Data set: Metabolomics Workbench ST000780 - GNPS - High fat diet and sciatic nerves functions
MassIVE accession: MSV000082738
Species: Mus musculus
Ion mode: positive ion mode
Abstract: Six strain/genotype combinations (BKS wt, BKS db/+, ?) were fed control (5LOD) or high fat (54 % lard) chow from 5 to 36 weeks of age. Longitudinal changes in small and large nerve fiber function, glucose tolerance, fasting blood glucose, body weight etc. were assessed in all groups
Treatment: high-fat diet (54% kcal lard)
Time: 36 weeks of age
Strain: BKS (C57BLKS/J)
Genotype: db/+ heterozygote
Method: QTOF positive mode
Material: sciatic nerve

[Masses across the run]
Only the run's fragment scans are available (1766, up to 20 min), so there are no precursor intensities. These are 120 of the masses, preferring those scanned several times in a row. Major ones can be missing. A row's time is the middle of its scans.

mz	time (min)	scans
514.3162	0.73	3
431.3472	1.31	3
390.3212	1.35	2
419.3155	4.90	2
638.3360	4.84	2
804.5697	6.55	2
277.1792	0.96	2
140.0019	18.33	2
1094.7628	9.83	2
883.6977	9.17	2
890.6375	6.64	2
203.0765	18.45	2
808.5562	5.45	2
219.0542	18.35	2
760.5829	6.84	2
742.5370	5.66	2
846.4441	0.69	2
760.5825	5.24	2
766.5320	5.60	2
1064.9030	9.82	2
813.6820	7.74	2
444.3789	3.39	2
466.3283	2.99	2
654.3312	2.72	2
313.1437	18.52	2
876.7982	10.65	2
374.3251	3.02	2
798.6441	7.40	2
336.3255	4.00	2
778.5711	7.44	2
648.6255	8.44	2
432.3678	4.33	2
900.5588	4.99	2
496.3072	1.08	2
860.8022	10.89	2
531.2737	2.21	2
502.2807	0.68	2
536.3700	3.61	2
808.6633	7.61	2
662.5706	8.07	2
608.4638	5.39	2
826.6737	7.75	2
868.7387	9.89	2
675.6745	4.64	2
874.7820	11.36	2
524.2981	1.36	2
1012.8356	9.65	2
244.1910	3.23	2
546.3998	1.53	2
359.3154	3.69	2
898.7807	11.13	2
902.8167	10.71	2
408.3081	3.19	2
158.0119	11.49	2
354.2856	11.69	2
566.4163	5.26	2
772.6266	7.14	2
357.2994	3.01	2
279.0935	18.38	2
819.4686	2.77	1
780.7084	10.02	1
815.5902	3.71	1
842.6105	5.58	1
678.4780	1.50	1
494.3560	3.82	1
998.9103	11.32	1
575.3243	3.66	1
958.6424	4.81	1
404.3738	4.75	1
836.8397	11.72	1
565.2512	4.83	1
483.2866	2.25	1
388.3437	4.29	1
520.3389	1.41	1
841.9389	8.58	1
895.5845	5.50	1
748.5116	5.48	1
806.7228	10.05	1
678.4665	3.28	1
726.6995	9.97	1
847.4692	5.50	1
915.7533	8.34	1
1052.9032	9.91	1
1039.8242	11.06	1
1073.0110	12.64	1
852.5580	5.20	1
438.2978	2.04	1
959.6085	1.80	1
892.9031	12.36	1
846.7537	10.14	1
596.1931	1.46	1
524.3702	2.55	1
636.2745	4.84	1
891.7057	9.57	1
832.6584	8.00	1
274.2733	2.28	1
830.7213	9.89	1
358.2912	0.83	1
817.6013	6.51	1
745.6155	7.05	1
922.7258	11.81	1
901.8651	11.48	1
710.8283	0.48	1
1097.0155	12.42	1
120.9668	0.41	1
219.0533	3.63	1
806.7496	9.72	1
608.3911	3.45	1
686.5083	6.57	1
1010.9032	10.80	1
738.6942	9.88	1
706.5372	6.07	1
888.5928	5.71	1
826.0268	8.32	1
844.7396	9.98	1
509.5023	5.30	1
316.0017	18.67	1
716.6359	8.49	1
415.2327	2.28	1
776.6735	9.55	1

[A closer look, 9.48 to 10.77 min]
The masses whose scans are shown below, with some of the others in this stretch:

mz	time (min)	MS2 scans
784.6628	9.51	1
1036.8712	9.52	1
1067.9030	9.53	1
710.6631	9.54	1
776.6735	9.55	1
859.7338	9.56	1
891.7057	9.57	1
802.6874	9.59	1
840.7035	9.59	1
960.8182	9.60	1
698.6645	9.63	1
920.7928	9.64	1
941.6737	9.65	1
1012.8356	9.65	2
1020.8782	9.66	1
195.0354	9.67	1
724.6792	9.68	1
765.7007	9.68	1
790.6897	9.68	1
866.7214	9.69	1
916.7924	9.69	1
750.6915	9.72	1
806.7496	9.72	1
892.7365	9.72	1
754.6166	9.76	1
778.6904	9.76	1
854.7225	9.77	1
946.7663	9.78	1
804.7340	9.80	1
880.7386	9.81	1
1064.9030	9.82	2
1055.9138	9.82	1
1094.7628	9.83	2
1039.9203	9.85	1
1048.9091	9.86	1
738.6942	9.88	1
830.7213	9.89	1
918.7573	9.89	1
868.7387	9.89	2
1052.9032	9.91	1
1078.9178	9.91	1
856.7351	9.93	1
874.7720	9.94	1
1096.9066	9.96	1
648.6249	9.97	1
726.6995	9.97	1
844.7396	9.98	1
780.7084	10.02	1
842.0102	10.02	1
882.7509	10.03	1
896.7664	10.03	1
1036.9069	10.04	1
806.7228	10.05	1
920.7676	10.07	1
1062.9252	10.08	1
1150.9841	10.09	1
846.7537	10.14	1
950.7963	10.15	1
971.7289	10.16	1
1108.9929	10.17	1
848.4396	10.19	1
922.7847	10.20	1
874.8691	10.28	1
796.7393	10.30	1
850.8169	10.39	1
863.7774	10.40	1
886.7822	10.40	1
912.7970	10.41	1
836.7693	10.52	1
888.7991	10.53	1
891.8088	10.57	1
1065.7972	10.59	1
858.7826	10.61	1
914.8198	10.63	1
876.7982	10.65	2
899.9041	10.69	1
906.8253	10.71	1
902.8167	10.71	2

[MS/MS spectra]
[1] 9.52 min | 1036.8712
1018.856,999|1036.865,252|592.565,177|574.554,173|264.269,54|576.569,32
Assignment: Ion C62H118NO10+, likely [M+H]+ of C62H117NO10; structure open.

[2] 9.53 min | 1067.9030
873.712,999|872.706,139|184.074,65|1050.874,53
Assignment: Tentative composition C63H124N2O8P+.
Annotated peaks: 184.074: C5H15NO4P+ | 872.706: C50H99NO8P+ | 873.712: C49H98N2O8P+

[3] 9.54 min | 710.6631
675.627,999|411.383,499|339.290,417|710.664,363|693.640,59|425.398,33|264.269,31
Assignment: diacylglycerol; DG 18:1_23:0; C44H84O5; [M+NH4]+.
Annotated peaks: 339.290: C21H39O3+ | 411.383: C26H51O3+ | 675.627: C44H83O4+ (H2O + NH3 lost) | 693.640: C44H85O5+ (NH3 lost) | 710.664: C44H88NO5+ (precursor)

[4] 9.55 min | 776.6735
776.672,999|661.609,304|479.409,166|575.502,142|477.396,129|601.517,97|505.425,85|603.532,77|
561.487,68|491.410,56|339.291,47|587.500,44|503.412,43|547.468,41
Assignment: [M+NH4]+ of TG 45:3, C48H86O6 (rule-based lipid annotation).
Annotated peaks: 339.291: C21H39O3+ | 477.396: C30H53O4+ | 479.409: C30H55O4+ | 491.410: C31H55O4+ | 503.412: C32H55O4+ | 505.425: C32H57O4+ | 561.487: C36H65O4+ | 575.502: C37H67O4+ | 587.500: C38H67O4+ | 601.517: C39H69O4+ | 603.532: C39H71O4+ | 661.609: C43H81O4+ | 776.672: C48H90NO6+ (precursor)

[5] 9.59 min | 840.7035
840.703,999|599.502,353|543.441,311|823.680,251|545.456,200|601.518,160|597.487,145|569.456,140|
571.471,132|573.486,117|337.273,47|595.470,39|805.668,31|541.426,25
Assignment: Level 3: TG 50:6 | C53H90O6 | [M+NH4]+.
Annotated peaks: 337.273: C21H37O3+ | 541.426: C35H57O4+ | 543.441: C35H59O4+ | 545.456: C35H61O4+ | 569.456: C37H61O4+ | 571.471: C37H63O4+ | 573.486: C37H65O4+ | 595.470: C39H63O4+ | 597.487: C39H65O4+ | 599.502: C39H67O4+ | 601.518: C39H69O4+ | 805.668: C53H89O5+ (H2O + NH3 lost) | 823.680: C53H91O6+ (NH3 lost) | 840.703: C53H94NO6+ (precursor)

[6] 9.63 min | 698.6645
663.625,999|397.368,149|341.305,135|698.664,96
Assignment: Tentative composition C43H88NO5+.
Annotated peaks: 341.305: C21H41O3+ | 397.368: C25H49O3+ | 663.625: C43H83O4+ (H2O + NH3 lost) | 698.664: C43H88NO5+ (precursor)

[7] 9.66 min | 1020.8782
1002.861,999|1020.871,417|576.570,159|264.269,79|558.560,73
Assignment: Tentative composition C62H118NO9+. This ion alone may not settle the call.

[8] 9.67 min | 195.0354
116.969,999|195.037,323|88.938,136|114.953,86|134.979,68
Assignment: Likely inorganic or metal-containing ion.

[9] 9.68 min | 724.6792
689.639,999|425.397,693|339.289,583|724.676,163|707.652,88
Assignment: diacylglycerol; DG 18:1_24:0; C45H86O5; [M+NH4]+.
Annotated peaks: 339.289: C21H39O3+ | 425.397: C27H53O3+ | 707.652: C45H87O5+ (NH3 lost) | 724.676: C45H90NO5+ (precursor)

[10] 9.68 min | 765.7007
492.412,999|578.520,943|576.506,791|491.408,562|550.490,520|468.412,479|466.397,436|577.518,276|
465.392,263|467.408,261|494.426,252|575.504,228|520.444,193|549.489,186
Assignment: Tentative composition C47H93N2O5+. This ion alone may not settle the call.

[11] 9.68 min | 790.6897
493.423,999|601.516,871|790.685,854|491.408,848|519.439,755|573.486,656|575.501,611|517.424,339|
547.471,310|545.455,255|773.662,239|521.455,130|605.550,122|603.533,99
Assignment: [M+NH4]+ of TG 46:3, C49H88O6 (rule-based lipid annotation).
Annotated peaks: 491.408: C31H55O4+ | 493.423: C31H57O4+ | 517.424: C33H57O4+ | 519.439: C33H59O4+ | 521.455: C33H61O4+ | 545.455: C35H61O4+ | 547.471: C35H63O4+ | 573.486: C37H65O4+ | 575.501: C37H67O4+ | 601.516: C39H69O4+ | 603.533: C39H71O4+ | 605.550: C39H73O4+ | 773.662: C49H89O6+ (NH3 lost) | 790.685: C49H92NO6+ (precursor)

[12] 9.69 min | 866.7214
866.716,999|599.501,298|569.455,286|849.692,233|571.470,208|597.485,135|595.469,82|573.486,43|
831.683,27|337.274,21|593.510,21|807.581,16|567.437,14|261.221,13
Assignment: [M+NH4]+ of TG 52:7, C55H92O6 (rule-based lipid annotation).
Annotated peaks: 261.221: C18H29O+ | 337.274: C21H37O3+ | 567.437: C37H59O4+ | 569.455: C37H61O4+ | 571.470: C37H63O4+ | 573.486: C37H65O4+ | 593.510: C37H69O5+ | 595.469: C39H63O4+ | 597.485: C39H65O4+ | 599.501: C39H67O4+ | 831.683: C55H91O5+ (H2O + NH3 lost) | 849.692: C55H93O6+ (NH3 lost) | 866.716: C55H96NO6+ (precursor)

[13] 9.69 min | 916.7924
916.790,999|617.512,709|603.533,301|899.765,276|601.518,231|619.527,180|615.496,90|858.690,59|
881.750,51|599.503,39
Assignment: Ion C57H106NO7+, likely [M+NH4]+ of C57H102O7; structure open. Likely class: Glycerolipids.
Annotated peaks: 599.503: C39H67O4+ | 601.518: C39H69O4+ | 603.533: C39H71O4+ | 615.496: C39H67O5+ | 617.512: C39H69O5+ | 619.527: C39H71O5+ | 899.765: C57H103O7+ (NH3 lost) | 916.790: C57H106NO7+ (precursor)

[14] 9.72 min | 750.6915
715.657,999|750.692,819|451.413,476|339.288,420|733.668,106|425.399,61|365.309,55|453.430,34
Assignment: diacylglycerol; DG 18:1_26:1; C47H88O5; [M+NH4]+.
Annotated peaks: 339.288: C21H39O3+ | 425.399: C27H53O3+ | 451.413: C29H55O3+ | 715.657: C47H87O4+ (H2O + NH3 lost) | 733.668: C47H89O5+ (NH3 lost) | 750.692: C47H92NO5+ (precursor)

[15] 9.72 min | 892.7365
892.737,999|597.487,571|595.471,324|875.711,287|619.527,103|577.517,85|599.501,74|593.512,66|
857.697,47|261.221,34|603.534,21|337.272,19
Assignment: Level 3: TG 54:8 | C57H94O6 | [M+NH4]+.
Annotated peaks: 261.221: C18H29O+ | 577.517: C37H69O4+ | 593.512: C37H69O5+ | 595.471: C39H63O4+ | 597.487: C39H65O4+ | 599.501: C39H67O4+ | 619.527: C39H71O5+ | 857.697: C57H93O5+ (H2O + NH3 lost) | 875.711: C57H95O6+ (NH3 lost) | 892.737: C57H98NO6+ (precursor)

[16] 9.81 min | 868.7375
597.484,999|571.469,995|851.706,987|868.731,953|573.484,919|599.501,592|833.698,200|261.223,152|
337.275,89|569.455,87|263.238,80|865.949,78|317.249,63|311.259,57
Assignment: The ion is best explained as C55H98NO6+.
Annotated peaks: 261.223: C18H29O+ | 263.238: C18H31O+ | 311.259: C19H35O3+ | 317.249: C21H33O2+ | 337.275: C21H37O3+ | 569.455: C37H61O4+ | 571.469: C37H63O4+ | 573.484: C37H65O4+ | 597.484: C39H65O4+ | 599.501: C39H67O4+ | 833.698: C55H93O5+ (H2O + NH3 lost) | 868.731: C55H98NO6+ (precursor)

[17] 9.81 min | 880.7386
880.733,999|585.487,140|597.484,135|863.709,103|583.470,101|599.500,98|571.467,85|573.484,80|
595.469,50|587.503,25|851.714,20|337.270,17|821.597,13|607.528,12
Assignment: Lipid: TG 53:7 (C56H94O6, [M+NH4]+).
Annotated peaks: 573.484: C37H65O4+ | 583.470: C38H63O4+ | 585.487: C38H65O4+ | 587.503: C38H67O4+ | 595.469: C39H63O4+ | 597.484: C39H65O4+ | 599.500: C39H67O4+ | 607.528: C38H71O5+ | 851.714: C55H95O6+ (CH3N lost) | 863.709: C56H95O6+ (NH3 lost) | 880.733: C56H98NO6+ (precursor)

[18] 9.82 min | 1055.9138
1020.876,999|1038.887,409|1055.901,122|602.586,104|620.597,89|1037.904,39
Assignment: Ion C62H123N2O10+, likely [M+NH4]+ of C62H119NO10; structure open.
Possible structures for C62H119NO10 [M+NH4]+ (probability): CCCCCCCCCCCCCC=CC(O)C(COC1OC(CO)C(O)C(O)C1OC(=O)CCCCCCCCCCCCCCC)NC(=O)C(O)CCCCCCCCCCCCCCCCCCCC 22% | CCCCCCCCCCCCCC=CC(O)C(COC1OC(CO)C(O)C(O)C1O)NC(=O)CCCCCCCCCCCCCCCCCCCCCOC(=O)CCCCCCCCCCCCCCC (in silico) 15% | CCCCCCCCCC=CC(O)C(COC1OC(CO)C(O)C(O)C1O)NC(=O)CCCCCCCCCCCCCCCCCCCCCCCCCOC(=O)CCCCCCCCCCCCCCC 4% | not listed 59%
Annotated peaks: 602.586: C40H76NO2+ | 620.597: C40H78NO3+ | 1020.876: C62H118NO9+ (H2O + NH3 lost) | 1038.887: C62H120NO10+ (NH3 lost)

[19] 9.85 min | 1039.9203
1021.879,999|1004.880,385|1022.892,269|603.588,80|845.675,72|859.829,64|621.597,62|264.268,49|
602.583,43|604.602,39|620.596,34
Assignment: Composition C62H123N2O9+; not identified further. This ion alone may not settle the call.

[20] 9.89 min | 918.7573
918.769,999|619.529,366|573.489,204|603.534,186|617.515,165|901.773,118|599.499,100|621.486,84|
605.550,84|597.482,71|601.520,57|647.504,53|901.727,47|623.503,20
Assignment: Lipid: TG 56:9 (C59H96O6, [M+NH4]+).
Annotated peaks: 573.489: C37H65O4+ | 601.520: C39H69O4+ | 603.534: C39H71O4+ | 605.550: C39H73O4+ | 617.515: C39H69O5+ | 619.529: C39H71O5+ | 621.486: C41H65O4+ | 623.503: C41H67O4+ | 647.504: C43H67O4+ | 901.727: C59H97O6+ (NH3 lost)

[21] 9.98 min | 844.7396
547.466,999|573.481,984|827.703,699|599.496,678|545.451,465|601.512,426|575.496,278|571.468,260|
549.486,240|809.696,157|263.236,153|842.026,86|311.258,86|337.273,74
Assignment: Composition C53H98NO6+; not identified further.

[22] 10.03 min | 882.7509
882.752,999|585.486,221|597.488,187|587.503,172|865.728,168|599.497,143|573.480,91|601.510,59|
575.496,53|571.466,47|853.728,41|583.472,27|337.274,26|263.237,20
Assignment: Composition C56H100NO6+; not identified further. Likely class: Glycerolipids.
Annotated peaks: 263.237: C18H31O+ | 337.274: C21H37O3+ | 583.472: C38H63O4+ | 585.486: C38H65O4+ | 587.503: C38H67O4+ | 597.488: C39H65O4+ | 853.728: C55H97O6+ (CH3N lost) | 865.728: C56H97O6+ (NH3 lost) | 882.752: C56H100NO6+ (precursor)

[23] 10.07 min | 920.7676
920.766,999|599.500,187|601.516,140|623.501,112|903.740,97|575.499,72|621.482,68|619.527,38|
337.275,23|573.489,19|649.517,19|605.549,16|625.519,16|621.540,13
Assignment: triacylglycerol; TG 56:8; C59H98O6; [M+NH4]+.
Annotated peaks: 337.275: C21H37O3+ | 573.489: C37H65O4+ | 599.500: C39H67O4+ | 601.516: C39H69O4+ | 605.549: C39H73O4+ | 619.527: C39H71O5+ | 623.501: C41H67O4+ | 625.519: C41H69O4+ | 649.517: C43H69O4+ | 903.740: C59H99O6+ (NH3 lost) | 920.766: C59H102NO6+ (precursor)

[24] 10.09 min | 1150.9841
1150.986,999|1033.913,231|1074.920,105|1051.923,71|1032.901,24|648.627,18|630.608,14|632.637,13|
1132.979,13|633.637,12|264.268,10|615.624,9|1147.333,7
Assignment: Tentative composition C68H132N3O10+. This ion alone may not settle the call.
Annotated peaks: 264.268: C18H34N+ | 648.627: C42H82NO3+ | 1033.913: C63H121N2O8+ | 1051.923: C63H123N2O9+ (C5H9NO lost) | 1074.920: C66H124NO9+ (C2H8N2O lost) | 1132.979: C68H130N3O9+ (H2O lost) | 1150.986: C68H132N3O10+ (precursor)

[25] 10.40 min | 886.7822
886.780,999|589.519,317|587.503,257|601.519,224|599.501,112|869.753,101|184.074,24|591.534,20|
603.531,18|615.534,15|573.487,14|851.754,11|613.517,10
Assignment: Composition C56H104NO6+; not identified further. Likely class: Glycerolipids.
Annotated peaks: 573.487: C37H65O4+ | 587.503: C38H67O4+ | 589.519: C38H69O4+ | 591.534: C38H71O4+ | 599.501: C39H67O4+ | 601.519: C39H69O4+ | 603.531: C39H71O4+ | 615.534: C40H71O4+ | 886.780: C56H104NO6+ (precursor)

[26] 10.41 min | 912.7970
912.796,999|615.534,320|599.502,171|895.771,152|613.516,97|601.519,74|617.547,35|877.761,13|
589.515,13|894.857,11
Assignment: Lipid: TG 55:5 (C58H102O6, [M+NH4]+).
Annotated peaks: 589.515: C38H69O4+ | 599.502: C39H67O4+ | 601.519: C39H69O4+ | 613.516: C40H69O4+ | 615.534: C40H71O4+ | 617.547: C40H73O4+ | 877.761: C58H101O5+ (H2O + NH3 lost) | 895.771: C58H103O6+ (NH3 lost) | 912.796: C58H106NO6+ (precursor)

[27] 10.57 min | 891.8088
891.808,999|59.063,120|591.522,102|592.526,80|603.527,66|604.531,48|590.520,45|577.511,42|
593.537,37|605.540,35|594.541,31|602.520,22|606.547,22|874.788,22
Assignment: Tentative composition C55H107N2O6+. This ion alone may not settle the call.
Annotated peaks: 577.511: C32H69N2O6+ | 592.526: C37H70NO4+ | 603.527: C34H71N2O6+ | 604.531: C38H70NO4+ | 606.547: C38H72NO4+ | 874.788: C55H104NO6+ (NH3 lost) | 891.808: C55H107N2O6+ (precursor)

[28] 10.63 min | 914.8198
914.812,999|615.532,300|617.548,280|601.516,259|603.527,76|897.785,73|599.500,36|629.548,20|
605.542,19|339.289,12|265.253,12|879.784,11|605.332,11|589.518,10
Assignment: Composition C58H108NO6+; not identified further. Likely class: Glycerolipids.
Annotated peaks: 339.289: C21H39O3+ | 599.500: C39H67O4+ | 601.516: C39H69O4+ | 615.532: C40H71O4+ | 617.548: C40H73O4+ | 629.548: C41H73O4+ | 897.785: C58H105O6+ (NH3 lost) | 914.812: C58H108NO6+ (precursor)

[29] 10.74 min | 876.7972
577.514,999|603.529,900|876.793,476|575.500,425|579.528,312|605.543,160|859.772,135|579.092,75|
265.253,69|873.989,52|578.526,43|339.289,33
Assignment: [M+NH4]+ of TG 52:2, C55H102O6 (rule-based lipid annotation). Only the total of carbons and double bonds is known.
Annotated peaks: 265.253: C18H33O+ | 575.500: C37H67O4+ | 859.772: C55H103O6+ (NH3 lost) | 876.793: C55H106NO6+ (precursor)

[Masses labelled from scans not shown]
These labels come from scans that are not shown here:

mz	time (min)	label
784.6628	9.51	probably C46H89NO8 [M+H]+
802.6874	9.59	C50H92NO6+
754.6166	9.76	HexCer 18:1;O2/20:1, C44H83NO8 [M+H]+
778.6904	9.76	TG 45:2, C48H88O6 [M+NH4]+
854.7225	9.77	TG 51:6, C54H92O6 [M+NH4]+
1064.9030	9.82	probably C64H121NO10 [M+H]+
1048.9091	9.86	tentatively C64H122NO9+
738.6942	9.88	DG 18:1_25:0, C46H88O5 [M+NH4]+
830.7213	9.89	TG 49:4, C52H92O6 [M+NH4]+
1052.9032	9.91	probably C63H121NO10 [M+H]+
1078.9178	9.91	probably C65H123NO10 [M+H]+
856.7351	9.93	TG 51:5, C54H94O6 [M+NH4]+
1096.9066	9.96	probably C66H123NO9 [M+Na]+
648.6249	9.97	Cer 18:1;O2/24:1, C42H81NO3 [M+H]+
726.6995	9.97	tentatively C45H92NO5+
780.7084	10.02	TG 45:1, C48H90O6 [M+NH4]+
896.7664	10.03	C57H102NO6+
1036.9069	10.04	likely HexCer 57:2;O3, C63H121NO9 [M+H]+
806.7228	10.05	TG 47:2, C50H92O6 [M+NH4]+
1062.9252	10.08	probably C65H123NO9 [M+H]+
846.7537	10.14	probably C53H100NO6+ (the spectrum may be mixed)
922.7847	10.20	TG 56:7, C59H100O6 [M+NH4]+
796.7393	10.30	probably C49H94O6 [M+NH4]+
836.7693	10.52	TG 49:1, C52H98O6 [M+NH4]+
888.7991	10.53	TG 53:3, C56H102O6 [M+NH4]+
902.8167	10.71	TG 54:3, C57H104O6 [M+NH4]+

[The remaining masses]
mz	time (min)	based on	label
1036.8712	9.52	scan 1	probably C62H117NO10 [M+H]+
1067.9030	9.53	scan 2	tentatively C63H124N2O8P+
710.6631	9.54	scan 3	DG 18:1_23:0, C44H84O5 [M+NH4]+
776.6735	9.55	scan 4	TG 45:3, C48H86O6 [M+NH4]+
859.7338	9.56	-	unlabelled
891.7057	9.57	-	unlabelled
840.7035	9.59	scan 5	TG 50:6, C53H90O6 [M+NH4]+
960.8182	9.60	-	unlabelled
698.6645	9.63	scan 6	tentatively C43H88NO5+
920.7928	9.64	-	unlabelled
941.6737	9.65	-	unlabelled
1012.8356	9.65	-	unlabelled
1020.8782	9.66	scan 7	tentatively C62H118NO9+
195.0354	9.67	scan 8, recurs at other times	probably an inorganic or metal-containing ion (perhaps background, or a peak's tail)
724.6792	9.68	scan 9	DG 18:1_24:0, C45H86O5 [M+NH4]+
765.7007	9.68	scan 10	tentatively C47H93N2O5+
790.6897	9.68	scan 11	TG 46:3, C49H88O6 [M+NH4]+
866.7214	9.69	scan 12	TG 52:7, C55H92O6 [M+NH4]+
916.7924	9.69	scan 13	probably C57H102O7 [M+NH4]+
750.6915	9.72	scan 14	DG 18:1_26:1, C47H88O5 [M+NH4]+
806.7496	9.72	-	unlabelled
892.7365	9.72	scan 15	TG 54:8, C57H94O6 [M+NH4]+
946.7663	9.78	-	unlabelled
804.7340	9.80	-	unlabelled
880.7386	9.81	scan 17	TG 53:7, C56H94O6 [M+NH4]+
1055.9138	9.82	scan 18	probably C62H119NO10 [M+NH4]+
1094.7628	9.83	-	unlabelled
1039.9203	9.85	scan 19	probably C62H123N2O9+
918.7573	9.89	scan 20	TG 56:9, C59H96O6 [M+NH4]+
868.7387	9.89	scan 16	C55H98NO6+
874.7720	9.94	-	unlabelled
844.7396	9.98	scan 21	probably C53H98NO6+
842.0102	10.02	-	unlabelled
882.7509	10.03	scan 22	C56H100NO6+
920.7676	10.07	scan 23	TG 56:8, C59H98O6 [M+NH4]+
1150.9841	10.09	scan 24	tentatively C68H132N3O10+
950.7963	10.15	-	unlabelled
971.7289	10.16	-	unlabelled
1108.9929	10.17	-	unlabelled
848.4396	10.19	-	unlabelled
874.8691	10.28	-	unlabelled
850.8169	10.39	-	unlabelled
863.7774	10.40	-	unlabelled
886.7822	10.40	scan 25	C56H104NO6+
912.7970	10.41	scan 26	TG 55:5, C58H102O6 [M+NH4]+
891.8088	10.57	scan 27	tentatively C55H107N2O6+
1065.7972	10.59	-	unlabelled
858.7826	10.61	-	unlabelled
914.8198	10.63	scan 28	C58H108NO6+
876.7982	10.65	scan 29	TG 52:2, C55H102O6 [M+NH4]+
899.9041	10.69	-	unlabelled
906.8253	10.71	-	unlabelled